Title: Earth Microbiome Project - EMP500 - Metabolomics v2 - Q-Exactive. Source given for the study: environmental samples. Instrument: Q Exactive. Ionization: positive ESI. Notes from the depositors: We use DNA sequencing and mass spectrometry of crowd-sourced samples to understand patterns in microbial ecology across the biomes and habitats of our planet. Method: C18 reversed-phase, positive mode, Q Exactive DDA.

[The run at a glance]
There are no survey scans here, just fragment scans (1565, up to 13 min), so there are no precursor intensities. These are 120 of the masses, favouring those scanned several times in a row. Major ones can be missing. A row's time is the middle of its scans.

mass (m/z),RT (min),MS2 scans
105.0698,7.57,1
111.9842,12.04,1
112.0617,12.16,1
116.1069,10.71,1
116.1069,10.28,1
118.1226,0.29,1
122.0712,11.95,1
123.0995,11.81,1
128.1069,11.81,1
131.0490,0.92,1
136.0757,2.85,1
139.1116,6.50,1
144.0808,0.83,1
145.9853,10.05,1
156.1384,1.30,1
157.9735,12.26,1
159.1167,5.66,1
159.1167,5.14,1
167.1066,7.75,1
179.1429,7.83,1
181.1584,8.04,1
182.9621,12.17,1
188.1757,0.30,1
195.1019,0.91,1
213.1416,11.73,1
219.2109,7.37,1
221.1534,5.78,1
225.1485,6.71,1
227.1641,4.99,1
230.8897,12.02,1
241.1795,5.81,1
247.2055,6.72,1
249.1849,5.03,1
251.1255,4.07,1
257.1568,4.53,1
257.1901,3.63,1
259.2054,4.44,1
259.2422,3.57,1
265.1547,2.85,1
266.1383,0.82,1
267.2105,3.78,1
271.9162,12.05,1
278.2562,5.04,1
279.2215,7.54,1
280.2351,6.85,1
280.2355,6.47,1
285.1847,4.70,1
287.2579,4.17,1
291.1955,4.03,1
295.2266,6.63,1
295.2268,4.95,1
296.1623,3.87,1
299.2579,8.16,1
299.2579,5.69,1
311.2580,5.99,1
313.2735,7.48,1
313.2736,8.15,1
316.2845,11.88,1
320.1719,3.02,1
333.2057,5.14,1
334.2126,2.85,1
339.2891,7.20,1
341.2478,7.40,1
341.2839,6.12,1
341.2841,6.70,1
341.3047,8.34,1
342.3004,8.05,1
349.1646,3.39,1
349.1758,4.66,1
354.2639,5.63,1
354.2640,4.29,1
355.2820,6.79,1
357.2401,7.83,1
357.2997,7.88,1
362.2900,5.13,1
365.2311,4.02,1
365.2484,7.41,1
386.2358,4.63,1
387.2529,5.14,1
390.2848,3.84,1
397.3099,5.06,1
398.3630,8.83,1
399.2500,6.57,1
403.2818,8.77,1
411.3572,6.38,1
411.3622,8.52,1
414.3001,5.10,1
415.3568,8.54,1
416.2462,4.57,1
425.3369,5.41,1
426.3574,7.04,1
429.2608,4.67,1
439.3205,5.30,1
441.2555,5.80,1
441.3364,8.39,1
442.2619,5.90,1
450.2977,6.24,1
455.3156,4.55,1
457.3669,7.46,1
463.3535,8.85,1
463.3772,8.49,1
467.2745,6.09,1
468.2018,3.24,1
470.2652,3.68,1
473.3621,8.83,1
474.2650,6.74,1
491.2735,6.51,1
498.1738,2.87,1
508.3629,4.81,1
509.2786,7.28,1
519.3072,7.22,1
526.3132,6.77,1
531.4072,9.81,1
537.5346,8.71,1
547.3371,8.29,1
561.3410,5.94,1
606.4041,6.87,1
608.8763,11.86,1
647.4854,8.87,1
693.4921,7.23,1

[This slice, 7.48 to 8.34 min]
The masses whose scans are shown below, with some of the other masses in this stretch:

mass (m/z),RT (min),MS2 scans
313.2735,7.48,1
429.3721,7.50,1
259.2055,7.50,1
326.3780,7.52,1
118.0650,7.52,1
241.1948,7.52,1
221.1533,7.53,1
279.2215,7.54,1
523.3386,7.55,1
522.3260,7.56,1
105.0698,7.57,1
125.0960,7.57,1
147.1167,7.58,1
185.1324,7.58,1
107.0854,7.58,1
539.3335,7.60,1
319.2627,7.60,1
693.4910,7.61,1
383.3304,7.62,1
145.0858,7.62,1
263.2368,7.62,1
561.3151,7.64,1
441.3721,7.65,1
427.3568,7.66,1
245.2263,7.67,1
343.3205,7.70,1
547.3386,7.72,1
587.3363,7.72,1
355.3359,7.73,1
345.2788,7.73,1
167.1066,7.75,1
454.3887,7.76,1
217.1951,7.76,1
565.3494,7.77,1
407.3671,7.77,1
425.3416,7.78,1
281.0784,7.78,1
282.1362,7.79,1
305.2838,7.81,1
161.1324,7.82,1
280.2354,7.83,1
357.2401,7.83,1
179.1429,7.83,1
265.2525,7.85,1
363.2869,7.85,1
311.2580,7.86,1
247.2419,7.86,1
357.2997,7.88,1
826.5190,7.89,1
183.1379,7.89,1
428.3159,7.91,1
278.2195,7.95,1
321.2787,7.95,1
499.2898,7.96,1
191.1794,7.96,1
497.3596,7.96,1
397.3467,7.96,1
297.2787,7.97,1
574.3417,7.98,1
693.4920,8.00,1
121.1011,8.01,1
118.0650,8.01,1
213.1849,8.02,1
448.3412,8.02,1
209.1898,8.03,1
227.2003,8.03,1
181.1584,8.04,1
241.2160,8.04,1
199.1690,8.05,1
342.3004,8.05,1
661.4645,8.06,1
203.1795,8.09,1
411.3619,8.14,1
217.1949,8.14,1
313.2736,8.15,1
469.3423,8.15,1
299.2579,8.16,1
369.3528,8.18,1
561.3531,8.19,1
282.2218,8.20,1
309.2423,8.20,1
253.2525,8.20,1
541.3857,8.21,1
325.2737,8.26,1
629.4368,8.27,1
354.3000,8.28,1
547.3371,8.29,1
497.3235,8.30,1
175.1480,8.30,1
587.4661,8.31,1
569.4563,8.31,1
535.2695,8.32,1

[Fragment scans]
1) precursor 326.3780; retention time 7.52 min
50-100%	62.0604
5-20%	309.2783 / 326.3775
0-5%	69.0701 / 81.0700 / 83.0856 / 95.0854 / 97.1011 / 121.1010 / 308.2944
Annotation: Ion formula C22H48N+; adduct and structure open. A better scan would help confirm this. Much of the strong signal is not assigned to this ion.

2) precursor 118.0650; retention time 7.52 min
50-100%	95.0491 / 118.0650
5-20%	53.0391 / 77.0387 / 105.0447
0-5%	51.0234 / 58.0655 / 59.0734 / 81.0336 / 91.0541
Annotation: Ion formula probably C8H8N+.

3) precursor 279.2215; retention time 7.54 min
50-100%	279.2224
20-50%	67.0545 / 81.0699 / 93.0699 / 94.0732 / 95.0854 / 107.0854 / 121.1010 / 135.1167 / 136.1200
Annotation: Low-mass fragments fit 67.0545 C5H7+.

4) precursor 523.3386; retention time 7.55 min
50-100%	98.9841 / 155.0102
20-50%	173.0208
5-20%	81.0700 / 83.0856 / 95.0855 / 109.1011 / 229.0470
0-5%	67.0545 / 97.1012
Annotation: Ion formula probably C26H52O8P+. Estimated probability 0.74. Likely class: Glycerophospholipids.
Peaks:
- m/z 229.0470 C6H14O7P+
- m/z 173.0208 C3H10O6P+
- m/z 155.0102 C3H8O5P+
- m/z 109.1011 C8H13+
- m/z 98.9841 H4O4P+
- m/z 97.1012 C7H13+
- m/z 95.0855 C7H11+
- m/z 83.0856 C6H11+
- m/z 81.0700 C6H9+
- m/z 67.0545 C5H7+

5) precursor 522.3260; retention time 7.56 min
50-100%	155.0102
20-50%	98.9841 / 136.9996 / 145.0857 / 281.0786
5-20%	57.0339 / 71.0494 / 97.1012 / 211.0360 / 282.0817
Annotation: Low-mass fragments fit 145.0857 C7H13O3+, 97.1012 C7H13+, 71.0494 C4H7O+, 57.0339 C3H5O+.

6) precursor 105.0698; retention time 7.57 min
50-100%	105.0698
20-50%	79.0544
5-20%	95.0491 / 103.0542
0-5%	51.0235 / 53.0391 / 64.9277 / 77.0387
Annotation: Ion formula C8H9+; adduct and structure open.

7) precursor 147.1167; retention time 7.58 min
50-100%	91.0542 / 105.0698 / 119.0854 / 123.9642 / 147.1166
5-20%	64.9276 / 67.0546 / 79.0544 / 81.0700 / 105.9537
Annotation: Ion formula probably C11H15+. Estimated probability 0.89.
Peaks:
- m/z 119.0854 C9H11+ (C2H4 lost)
- m/z 105.0698 C8H9+ (C3H6 lost)
- m/z 91.0542 C7H7+ (C4H8 lost)
- m/z 81.0700 C6H9+ (C5H6 lost)
- m/z 79.0544 C6H7+ (C5H8 lost)
- m/z 67.0546 C5H7+ (C6H8 lost)

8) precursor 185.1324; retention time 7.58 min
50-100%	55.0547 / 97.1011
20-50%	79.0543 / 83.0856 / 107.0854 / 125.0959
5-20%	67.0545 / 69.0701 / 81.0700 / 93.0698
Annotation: Ion formula C14H17+; adduct and structure open. Estimated probability 0.98.
Peaks:
- m/z 107.0854 C8H11+ (C6H6 lost)
- m/z 97.1011 C7H13+ (C7H4 lost)
- m/z 93.0698 C7H9+ (C7H8 lost)
- m/z 83.0856 C6H11+
- m/z 81.0700 C6H9+
- m/z 79.0543 C6H7+
- m/z 69.0701 C5H9+
- m/z 67.0545 C5H7+
- m/z 55.0547 C4H7+

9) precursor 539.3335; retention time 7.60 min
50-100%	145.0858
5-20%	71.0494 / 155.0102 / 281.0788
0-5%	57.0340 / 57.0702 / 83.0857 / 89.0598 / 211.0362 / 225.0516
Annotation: Ion formula probably C26H52O9P+.
Peaks:
- m/z 281.0788 C10H18O7P+
- m/z 155.0102 C3H8O5P+
- m/z 145.0858 C7H13O3+
- m/z 83.0857 C6H11+
- m/z 71.0494 C4H7O+
- m/z 57.0340 C3H5O+

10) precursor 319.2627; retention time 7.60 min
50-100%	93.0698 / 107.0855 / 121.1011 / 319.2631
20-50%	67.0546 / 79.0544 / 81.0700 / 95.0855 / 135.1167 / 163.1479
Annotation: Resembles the [M+H-H2O]+ spectrum of FA 20:3;O (m/z 305.2475); the precursor differs by +CH2. That gives C21H35O2+. Suggests one more CH2 (methylated form or homolog). Treat the relationship as a lead only.
Peaks:
- m/z 319.2631 C21H35O2+ (precursor)
- m/z 163.1479 C12H19+
- m/z 107.0855 C8H11+
- m/z 95.0855 C7H11+
- m/z 93.0698 C7H9+
- m/z 81.0700 C6H9+
- m/z 79.0544 C6H7+
- m/z 67.0546 C5H7+

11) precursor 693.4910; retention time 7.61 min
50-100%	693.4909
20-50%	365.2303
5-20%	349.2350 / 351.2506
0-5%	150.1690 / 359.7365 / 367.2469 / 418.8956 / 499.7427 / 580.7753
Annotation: Ion formula probably C38H70NaO9+. Estimated probability 0.72.
Peaks:
- m/z 693.4909 C38H70NaO9+ (precursor)
- m/z 367.2469 C21H35O5+
- m/z 365.2303 C19H34NaO5+
- m/z 351.2506 C19H36NaO4+
- m/z 349.2350 C19H34NaO4+

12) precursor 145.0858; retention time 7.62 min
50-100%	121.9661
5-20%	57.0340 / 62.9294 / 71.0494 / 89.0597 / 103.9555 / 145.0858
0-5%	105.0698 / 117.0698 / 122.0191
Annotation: Ion formula probably C7H13O3+. Possibly formed in the source. Much of the strong signal is not assigned to this ion.

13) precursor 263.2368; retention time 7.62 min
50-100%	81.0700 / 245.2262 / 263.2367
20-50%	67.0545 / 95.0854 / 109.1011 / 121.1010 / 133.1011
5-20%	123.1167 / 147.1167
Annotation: Ion formula C18H31O+; adduct and structure open. Estimated probability 1.00.
Peaks:
- m/z 263.2367 C18H31O+ (precursor)
- m/z 245.2262 C18H29+ (H2O lost)
- m/z 123.1167 C9H15+
- m/z 109.1011 C8H13+
- m/z 95.0854 C7H11+
- m/z 81.0700 C6H9+
- m/z 67.0545 C5H7+

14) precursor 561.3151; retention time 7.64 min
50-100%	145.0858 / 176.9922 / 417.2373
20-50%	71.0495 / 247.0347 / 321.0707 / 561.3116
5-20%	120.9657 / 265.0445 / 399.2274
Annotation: Ion formula probably C26H51NaO9P+.
Peaks:
- m/z 561.3116 C26H51NaO9P+ (precursor)
- m/z 417.2373 C19H39NaO6P+
- m/z 399.2274 C19H37NaO5P+
- m/z 321.0707 C10H19NaO8P+
- m/z 265.0445 C7H15NaO7P+
- m/z 247.0347 C7H13NaO6P+
- m/z 176.9922 C3H7NaO5P+
- m/z 145.0858 C7H13O3+
- m/z 71.0495 C4H7O+

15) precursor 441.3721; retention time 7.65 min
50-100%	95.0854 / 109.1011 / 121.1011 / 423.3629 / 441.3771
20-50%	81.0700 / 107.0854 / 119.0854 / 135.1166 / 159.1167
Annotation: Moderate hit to 22-Hydoxy-2-hopen-1-one, CC(C)(O)C1CCC2(C)C1CCC1(C)C2CCC2C3(C)C(=O)C=CC(C)(C)C3CCC21C; C30H48O2 as [M+H]+. The formula is firmer than the structure.
Peaks:
- m/z 441.3771 C30H49O2+ (precursor)
- m/z 423.3629 C30H47O+ (H2O lost)
- m/z 159.1167 C12H15+
- m/z 119.0854 C9H11+
- m/z 109.1011 C8H13+
- m/z 107.0854 C8H11+
- m/z 95.0854 C7H11+
- m/z 81.0700 C6H9+

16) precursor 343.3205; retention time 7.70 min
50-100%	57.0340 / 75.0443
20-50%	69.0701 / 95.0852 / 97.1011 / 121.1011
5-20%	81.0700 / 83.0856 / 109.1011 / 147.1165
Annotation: Tentatively the lipid MG O-18:1 (C21H42O3, [M+H]+). Estimated probability 0.57.
Peaks:
- m/z 109.1011 C8H13+
- m/z 97.1011 C7H13+
- m/z 95.0852 C7H11+
- m/z 83.0856 C6H11+
- m/z 81.0700 C6H9+
- m/z 75.0443 C3H7O2+
- m/z 69.0701 C5H9+
- m/z 57.0340 C3H5O+

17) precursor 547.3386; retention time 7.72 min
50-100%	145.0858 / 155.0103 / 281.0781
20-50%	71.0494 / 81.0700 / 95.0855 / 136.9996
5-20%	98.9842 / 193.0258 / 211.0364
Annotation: Ion formula probably C28H52O8P+. Estimated probability 0.87.
Peaks:
- m/z 281.0781 C10H18O7P+
- m/z 211.0364 C6H12O6P+
- m/z 193.0258 C6H10O5P+
- m/z 155.0103 C3H8O5P+
- m/z 145.0858 C7H13O3+
- m/z 136.9996 C3H6O4P+
- m/z 98.9842 H4O4P+
- m/z 95.0855 C7H11+
- m/z 81.0700 C6H9+
- m/z 71.0494 C4H7O+

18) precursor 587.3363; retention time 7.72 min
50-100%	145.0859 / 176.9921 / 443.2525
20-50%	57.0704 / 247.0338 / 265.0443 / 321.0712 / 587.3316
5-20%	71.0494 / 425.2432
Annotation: Low-mass fragments fit 145.0859 C7H13O3+, 71.0494 C4H7O+, 57.0704 C4H9+.

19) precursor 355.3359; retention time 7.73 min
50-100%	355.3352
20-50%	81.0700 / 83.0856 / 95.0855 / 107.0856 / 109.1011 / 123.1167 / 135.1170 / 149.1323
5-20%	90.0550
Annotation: Ion formula probably C26H43+. Estimated probability 0.50.
Peaks:
- m/z 355.3352 C26H43+ (precursor)
- m/z 149.1323 C11H17+
- m/z 123.1167 C9H15+
- m/z 109.1011 C8H13+
- m/z 107.0856 C8H11+
- m/z 95.0855 C7H11+
- m/z 83.0856 C6H11+
- m/z 81.0700 C6H9+

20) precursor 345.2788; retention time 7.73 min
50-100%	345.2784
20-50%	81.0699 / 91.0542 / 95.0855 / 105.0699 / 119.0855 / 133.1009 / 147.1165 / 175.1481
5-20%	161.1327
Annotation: Tentatively the lipid FA 22:4;O methyl ester (C23H38O3, [M+H-H2O]+). Estimated probability 0.57.
Peaks:
- m/z 345.2784 C23H37O2+ (precursor)
- m/z 175.1481 C13H19+
- m/z 161.1327 C12H17+
- m/z 119.0855 C9H11+
- m/z 105.0699 C8H9+
- m/z 95.0855 C7H11+
- m/z 91.0542 C7H7+
- m/z 81.0699 C6H9+

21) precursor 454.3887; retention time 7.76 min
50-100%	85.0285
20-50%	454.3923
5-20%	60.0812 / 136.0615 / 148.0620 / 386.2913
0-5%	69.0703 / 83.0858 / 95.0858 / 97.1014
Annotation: Ion formula C27H52NO4+; adduct and structure open. Estimated probability 1.00. Likely class: Fatty Acyls.
Peaks:
- m/z 454.3923 C27H52NO4+ (precursor)
- m/z 85.0285 C4H5O2+
- m/z 60.0812 C3H10N+

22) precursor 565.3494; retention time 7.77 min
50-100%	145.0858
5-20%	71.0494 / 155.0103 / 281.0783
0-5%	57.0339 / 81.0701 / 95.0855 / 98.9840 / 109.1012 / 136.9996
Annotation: Ion formula probably C28H54O9P+.
Peaks:
- m/z 281.0783 C10H18O7P+
- m/z 155.0103 C3H8O5P+
- m/z 145.0858 C7H13O3+
- m/z 95.0855 C7H11+
- m/z 71.0494 C4H7O+

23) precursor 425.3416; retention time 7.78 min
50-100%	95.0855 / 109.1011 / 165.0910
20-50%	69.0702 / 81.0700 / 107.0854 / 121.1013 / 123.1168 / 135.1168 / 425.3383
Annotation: Tentatively alpha-Tocotrienol, CC(C)=CCCC(C)=CCCC(C)=CCCC1(C)CCc2c(C)c(O)c(C)c(C)c2O1 or a related isomer (C29H44O2, [M+H]+). Estimated probability 0.51. Likely class: Prenol lipids.
Peaks:
- m/z 425.3383 C29H45O2+ (precursor)
- m/z 165.0910 C10H13O2+
- m/z 123.1168 C9H15+
- m/z 109.1011 C8H13+
- m/z 107.0854 C8H11+
- m/z 95.0855 C7H11+
- m/z 81.0700 C6H9+
- m/z 69.0702 C5H9+
Ranked candidates:
- alpha-Tocotrienol, CC(C)=CCCC(C)=CCCC(C)=CCCC1(C)CCc2c(C)c(O)c(C)c(C)c2O1 as [M+H]+ 0.44
- C=C(CCC=C(C)CCC=C(C)CCC=C(C)C)CCc1c(C)c(O)c(C)c(C)c1O as [M+H]+ 0.07
- CC(C)=CCCC(C)=CCCC(C)=CCCC(C)(O)CCc1c(C)c(O)c(C)c(C)c1O as [M+H-H2O]+ 0.05
- C=CC(=C(C)CCC=C(C)CCCC(C)C)C1(C)CCc2c(C)c(O)c(C)c(C)c2O1 as [M+H]+ 0.04
- CC(C)=CCCC(C)=CCCC(C)=CCCC(C)(O)CCc1c(C)c(C)c(O)c(O)c1C as [M+H-H2O]+ 0.04
- other 0.36

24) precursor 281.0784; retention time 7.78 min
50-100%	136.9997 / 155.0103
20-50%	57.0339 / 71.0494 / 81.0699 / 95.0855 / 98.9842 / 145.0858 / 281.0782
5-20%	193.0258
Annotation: Low-mass fragments fit 145.0858 C7H13O3+, 95.0855 C7H11+, 81.0699 C6H9+, 71.0494 C4H7O+, 57.0339 C3H5O+. Ranked ion formulas (unconfirmed): C10H18O7P+, score 0.43; C15H14NaO4+, score 0.11.

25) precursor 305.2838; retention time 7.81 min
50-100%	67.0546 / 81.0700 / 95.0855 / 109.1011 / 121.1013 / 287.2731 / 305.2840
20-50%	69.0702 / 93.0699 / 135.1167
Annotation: Ion formula C21H37O+; adduct and structure open. Estimated probability 1.00.
Peaks:
- m/z 305.2840 C21H37O+ (precursor)
- m/z 287.2731 C21H35+ (H2O lost)
- m/z 109.1011 C8H13+
- m/z 95.0855 C7H11+
- m/z 93.0699 C7H9+
- m/z 81.0700 C6H9+
- m/z 69.0702 C5H9+
- m/z 67.0546 C5H7+

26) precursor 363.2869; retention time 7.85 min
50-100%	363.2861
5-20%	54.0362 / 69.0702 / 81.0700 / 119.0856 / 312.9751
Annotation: Ion formula C21H40NaO3+; adduct and structure open. Another ion of the same compound would help confirm this. Estimated probability 0.95.
Peaks:
- m/z 363.2861 C21H40NaO3+ (precursor)
- m/z 119.0856 C9H11+
- m/z 81.0700 C6H9+
- m/z 69.0702 C5H9+

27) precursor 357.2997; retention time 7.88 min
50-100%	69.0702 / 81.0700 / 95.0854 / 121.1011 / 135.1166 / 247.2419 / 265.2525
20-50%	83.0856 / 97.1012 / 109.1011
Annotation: MG 18:1, C21H40O4, [M+H]+ (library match). Double-bond position and branching are not determined. Class: monoacylglycerol.
Peaks:
- m/z 265.2525 C18H33O+ (C3H8O3 lost)
- m/z 247.2419 C18H31+
- m/z 109.1011 C8H13+
- m/z 97.1012 C7H13+
- m/z 95.0854 C7H11+
- m/z 83.0856 C6H11+
- m/z 81.0700 C6H9+
- m/z 69.0702 C5H9+

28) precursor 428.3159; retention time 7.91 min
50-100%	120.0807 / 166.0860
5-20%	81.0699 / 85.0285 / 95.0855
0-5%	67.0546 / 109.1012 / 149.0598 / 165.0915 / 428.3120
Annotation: C27H41NO3, seen as [M+H]+: FA 18:2 amide of phenylalanine.
Peaks:
- m/z 428.3120 C27H42NO3+ (precursor)
- m/z 166.0860 C9H12NO2+
- m/z 149.0598 C9H9O2+
- m/z 120.0807 C8H10N+
- m/z 109.1012 C8H13+
- m/z 95.0855 C7H11+
- m/z 85.0285 C4H5O2+
- m/z 81.0699 C6H9+
- m/z 67.0546 C5H7+

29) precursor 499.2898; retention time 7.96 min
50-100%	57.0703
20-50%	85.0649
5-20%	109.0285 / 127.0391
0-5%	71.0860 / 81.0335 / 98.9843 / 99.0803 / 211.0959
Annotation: Ion formula C26H43O9+; adduct and structure open. Estimated probability 0.90. Likely class: Carboxylic acids and derivatives.
Peaks:
- m/z 127.0391 C6H7O3+
- m/z 109.0285 C6H5O2+
- m/z 85.0649 C5H9O+
- m/z 57.0703 C4H9+
Ranked candidates:
- CC(C)(C)C(=O)OCC(O)C1OC(OC(=O)C(C)(C)C)C(OC(=O)C(C)(C)C)C1OC(=O)C(C)(C)C as [M+H-H2O]+ 0.18
- CCC(C)C(=O)OCC1OC(O)C(OC(=O)C(C)CC)C(OC(=O)C(C)CC)C1OC(=O)C(C)CC as [M+H-H2O]+ 0.10
- CC(C)(C)C(=O)OCC1OC(O)C(OC(=O)C(C)(C)C)C(OC(=O)C(C)(C)C)C1OC(=O)C(C)(C)C as [M+H-H2O]+ 0.10
- CC(C)(C)C(=O)OCC1OC=C(OC(=O)C(C)(C)C)C(OC(=O)C(C)(C)C)C1OC(=O)C(C)(C)C as [M+H]+ 0.09
- CC(C)(C)C(=O)OCC(O)C(OC(=O)C(C)(C)C)C(OC(=O)C(C)(C)C)C(C=O)OC(=O)C(C)(C)C as [M+H-H2O]+ 0.05
- other 0.48

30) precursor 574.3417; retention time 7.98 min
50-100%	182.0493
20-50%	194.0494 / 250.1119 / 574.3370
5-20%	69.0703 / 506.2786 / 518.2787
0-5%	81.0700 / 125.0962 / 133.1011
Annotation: Precursor loses C5H8 to 506.2786. Low-mass fragments fit 69.0703 C5H9+. Ranked ion formulas (unconfirmed): C29H54NO6P2+, score 0.45.

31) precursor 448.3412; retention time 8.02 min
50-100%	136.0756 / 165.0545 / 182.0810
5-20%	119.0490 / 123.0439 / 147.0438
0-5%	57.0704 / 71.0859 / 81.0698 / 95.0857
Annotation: [M+H]+ of C27H45NO4; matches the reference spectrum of CCCCCCCCCCCCCCCCCC(=O)NC(Cc1ccc(O)cc1)C(=O)O. Chain isomers are possible.
Peaks:
- m/z 182.0810 C9H12NO3+
- m/z 165.0545 C9H9O3+
- m/z 147.0438 C9H7O2+
- m/z 136.0756 C8H10NO+
- m/z 123.0439 C7H7O2+
- m/z 119.0490 C8H7O+
- m/z 95.0857 C7H11+
- m/z 81.0698 C6H9+
- m/z 71.0859 C5H11+

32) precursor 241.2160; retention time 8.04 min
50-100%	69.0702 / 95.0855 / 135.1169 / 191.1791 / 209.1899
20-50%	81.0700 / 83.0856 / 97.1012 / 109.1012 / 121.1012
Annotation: Likely formula C15H28O2 ([M+H]+, ion C15H29O2+). Estimated probability 0.77.
Peaks:
- m/z 209.1899 C14H25O+ (CH4O lost)
- m/z 191.1791 C14H23+
- m/z 109.1012 C8H13+
- m/z 97.1012 C7H13+
- m/z 95.0855 C7H11+
- m/z 83.0856 C6H11+
- m/z 81.0700 C6H9+
- m/z 69.0702 C5H9+

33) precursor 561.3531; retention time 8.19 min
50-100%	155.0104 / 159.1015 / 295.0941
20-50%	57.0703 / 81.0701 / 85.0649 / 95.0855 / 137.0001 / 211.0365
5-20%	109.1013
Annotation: Low-mass fragments fit 159.1015 C8H15O3+, 109.1013 C8H13+, 95.0855 C7H11+, 85.0649 C5H9O+, 81.0701 C6H9+, 57.0703 C4H9+.

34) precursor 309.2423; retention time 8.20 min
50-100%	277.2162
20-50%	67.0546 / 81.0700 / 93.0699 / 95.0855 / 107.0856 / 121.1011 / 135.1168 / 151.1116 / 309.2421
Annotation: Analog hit: FA 18:1;O methyl ester | [M+H-H2O]+ | delta +13.9793 | +O -H2. That gives C19H33O3+. Probably CH2 oxidized to a carbonyl; the site is not known. Treat the relationship as a lead only.
Peaks:
- m/z 309.2421 C19H33O3+ (precursor)
- m/z 277.2162 C18H29O2+ (CH4O lost)
- m/z 151.1116 C10H15O+
- m/z 107.0856 C8H11+
- m/z 95.0855 C7H11+
- m/z 93.0699 C7H9+
- m/z 81.0700 C6H9+
- m/z 67.0546 C5H7+

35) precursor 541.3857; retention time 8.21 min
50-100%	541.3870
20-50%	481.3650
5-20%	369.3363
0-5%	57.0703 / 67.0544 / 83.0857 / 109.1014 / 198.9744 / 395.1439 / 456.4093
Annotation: Precursor loses C2H4O2 to 481.3650. Low-mass fragments fit 109.1014 C8H13+, 83.0857 C6H11+, 67.0544 C5H7+, 57.0703 C4H9+.

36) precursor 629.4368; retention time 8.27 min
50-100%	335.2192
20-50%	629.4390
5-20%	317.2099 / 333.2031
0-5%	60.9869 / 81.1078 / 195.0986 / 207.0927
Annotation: Likely formula C36H62O7 ([M+Na]+, ion C36H62NaO7+). Estimated probability 0.95.
Peaks:
- m/z 629.4390 C36H62NaO7+ (precursor)
- m/z 335.2192 C18H32NaO4+
- m/z 333.2031 C18H30NaO4+
- m/z 195.0986 C9H16NaO3+
Ranked candidates for C36H62O7 [M+Na]+:
- CCCCCC1OC1CC=CCCCCCCCC(=O)OOC(=O)CCCCCCCC1OC1CC1OC1CCCCC (in silico) 0.09
- CCCCCC1OC1CC=CCCCCCCCC(=O)OOOC(=O)CCCCCCCC=CCC1OC1CCCCC (in silico) 0.07
- other 0.84

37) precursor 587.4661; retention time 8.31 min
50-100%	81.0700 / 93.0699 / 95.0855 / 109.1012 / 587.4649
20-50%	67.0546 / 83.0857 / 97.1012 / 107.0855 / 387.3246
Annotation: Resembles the [M+H]+ spectrum of DG 36:6 (m/z 613.4827); the precursor differs by -C2H2. Formula C37H62O5, [M+H]+. Suggests C2H2 fewer. The formula is firmer than the structure.
Peaks:
- m/z 587.4649 C37H63O5+ (precursor)
- m/z 109.1012 C8H13+
- m/z 107.0855 C8H11+
- m/z 97.1012 C7H13+
- m/z 95.0855 C7H11+
- m/z 93.0699 C7H9+
- m/z 83.0857 C6H11+
- m/z 81.0700 C6H9+
- m/z 67.0546 C5H7+

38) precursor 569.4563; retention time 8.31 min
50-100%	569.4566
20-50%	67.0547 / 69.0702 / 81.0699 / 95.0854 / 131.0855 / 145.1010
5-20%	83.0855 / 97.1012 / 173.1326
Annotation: Elutes with scan 37, and together they fit one molecule, C37H62O5, as [M+H]+ there and [M+H-H2O]+ here. The ion is then C37H61O4+.
Peaks:
- m/z 569.4566 C37H61O4+ (precursor)
- m/z 173.1326 C13H17+
- m/z 145.1010 C11H13+
- m/z 131.0855 C10H11+
- m/z 97.1012 C7H13+
- m/z 95.0854 C7H11+
- m/z 83.0855 C6H11+
- m/z 81.0699 C6H9+
- m/z 69.0702 C5H9+
- m/z 67.0547 C5H7+

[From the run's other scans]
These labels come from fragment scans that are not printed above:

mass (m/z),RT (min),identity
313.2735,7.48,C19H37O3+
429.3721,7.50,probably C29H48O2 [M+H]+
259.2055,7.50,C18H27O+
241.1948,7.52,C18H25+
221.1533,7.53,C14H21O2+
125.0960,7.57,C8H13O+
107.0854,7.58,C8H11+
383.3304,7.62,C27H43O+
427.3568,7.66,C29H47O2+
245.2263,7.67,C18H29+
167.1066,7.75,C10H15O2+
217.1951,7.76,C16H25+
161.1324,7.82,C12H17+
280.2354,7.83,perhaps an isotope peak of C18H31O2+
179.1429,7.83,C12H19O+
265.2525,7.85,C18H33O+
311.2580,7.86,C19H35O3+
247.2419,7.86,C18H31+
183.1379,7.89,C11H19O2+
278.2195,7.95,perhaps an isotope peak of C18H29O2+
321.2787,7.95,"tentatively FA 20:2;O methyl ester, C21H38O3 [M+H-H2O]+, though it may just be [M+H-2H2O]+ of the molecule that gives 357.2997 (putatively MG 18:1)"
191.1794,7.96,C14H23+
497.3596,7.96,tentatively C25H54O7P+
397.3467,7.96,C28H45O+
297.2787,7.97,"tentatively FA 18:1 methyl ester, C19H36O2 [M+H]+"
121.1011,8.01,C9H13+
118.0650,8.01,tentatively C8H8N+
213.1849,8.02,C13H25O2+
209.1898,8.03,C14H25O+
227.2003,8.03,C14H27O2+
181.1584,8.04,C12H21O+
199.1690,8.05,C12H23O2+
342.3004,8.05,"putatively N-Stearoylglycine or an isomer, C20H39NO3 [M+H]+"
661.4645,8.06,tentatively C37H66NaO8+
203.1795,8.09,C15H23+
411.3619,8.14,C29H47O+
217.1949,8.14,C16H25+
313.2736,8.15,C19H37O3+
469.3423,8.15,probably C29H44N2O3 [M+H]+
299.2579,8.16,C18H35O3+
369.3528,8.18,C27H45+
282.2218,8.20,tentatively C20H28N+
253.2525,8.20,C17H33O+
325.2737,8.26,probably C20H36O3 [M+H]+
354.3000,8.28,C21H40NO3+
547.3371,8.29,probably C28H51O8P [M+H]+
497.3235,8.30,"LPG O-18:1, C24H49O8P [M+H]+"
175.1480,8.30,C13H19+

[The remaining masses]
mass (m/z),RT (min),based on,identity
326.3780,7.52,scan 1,probably C22H48N+ (the spectrum may be mixed)
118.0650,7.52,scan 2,tentatively C8H8N+
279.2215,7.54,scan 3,unknown
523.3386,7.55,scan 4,tentatively C26H52O8P+
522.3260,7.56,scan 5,unknown
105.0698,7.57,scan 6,probably C8H9+
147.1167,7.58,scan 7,tentatively C11H15+
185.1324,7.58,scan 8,C14H17+
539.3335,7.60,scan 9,tentatively C26H52O9P+
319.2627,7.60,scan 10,C21H35O2+
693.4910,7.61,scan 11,tentatively C38H70NaO9+
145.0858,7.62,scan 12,tentatively C7H13O3+ (the spectrum may be mixed)
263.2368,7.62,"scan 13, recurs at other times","C18H31O+ (perhaps background, or a peak's tail)"
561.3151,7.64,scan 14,tentatively C26H51NaO9P+
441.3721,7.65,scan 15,"tentatively 22-Hydoxy-2-hopen-1-one or an isomer, C30H48O2 [M+H]+"
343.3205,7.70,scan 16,"tentatively MG O-18:1, C21H42O3 [M+H]+"
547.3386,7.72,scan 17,tentatively C28H52O8P+
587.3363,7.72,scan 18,unknown
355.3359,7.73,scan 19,tentatively C26H43+
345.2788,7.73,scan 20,"tentatively FA 22:4;O methyl ester, C23H38O3 [M+H-H2O]+"
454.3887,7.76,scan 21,C27H52NO4+
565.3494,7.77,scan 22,tentatively C28H54O9P+
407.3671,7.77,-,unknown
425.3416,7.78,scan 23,"tentatively alpha-Tocotrienol or an isomer, C29H44O2 [M+H]+"
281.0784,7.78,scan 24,unknown
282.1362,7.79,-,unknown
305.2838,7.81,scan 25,C21H37O+
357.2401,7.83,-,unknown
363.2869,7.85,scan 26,probably C21H40NaO3+
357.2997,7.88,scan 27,"putatively MG 18:1, C21H40O4 [M+H]+"
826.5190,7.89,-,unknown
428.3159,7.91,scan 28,"putatively FA 18:2 amide of phenylalanine, C27H41NO3 [M+H]+"
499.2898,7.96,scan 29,C26H43O9+
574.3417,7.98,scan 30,unknown
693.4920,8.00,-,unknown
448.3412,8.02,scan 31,"putatively CCCCCCCCCCCCCCCCCC(=O)NC(Cc1ccc(O)cc1)C(=O)O or an isomer, C27H45NO4 [M+H]+"
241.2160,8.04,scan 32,probably C15H28O2 [M+H]+
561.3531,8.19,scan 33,unknown
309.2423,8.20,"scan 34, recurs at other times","C19H33O3+ (perhaps background, or a peak's tail)"
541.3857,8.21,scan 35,unknown
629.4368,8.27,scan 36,probably C36H62O7 [M+Na]+
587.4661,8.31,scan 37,probably C37H62O5 [M+H]+
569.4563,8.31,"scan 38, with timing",probably [M+H-H2O]+ of the molecule that gives 587.4661 (C37H62O5)
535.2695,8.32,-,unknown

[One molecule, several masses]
- At 8.31 min, 2 masses probably come from one molecule, C37H62O5: 587.4661 [M+H]+ and 569.4563 [M+H-H2O]+.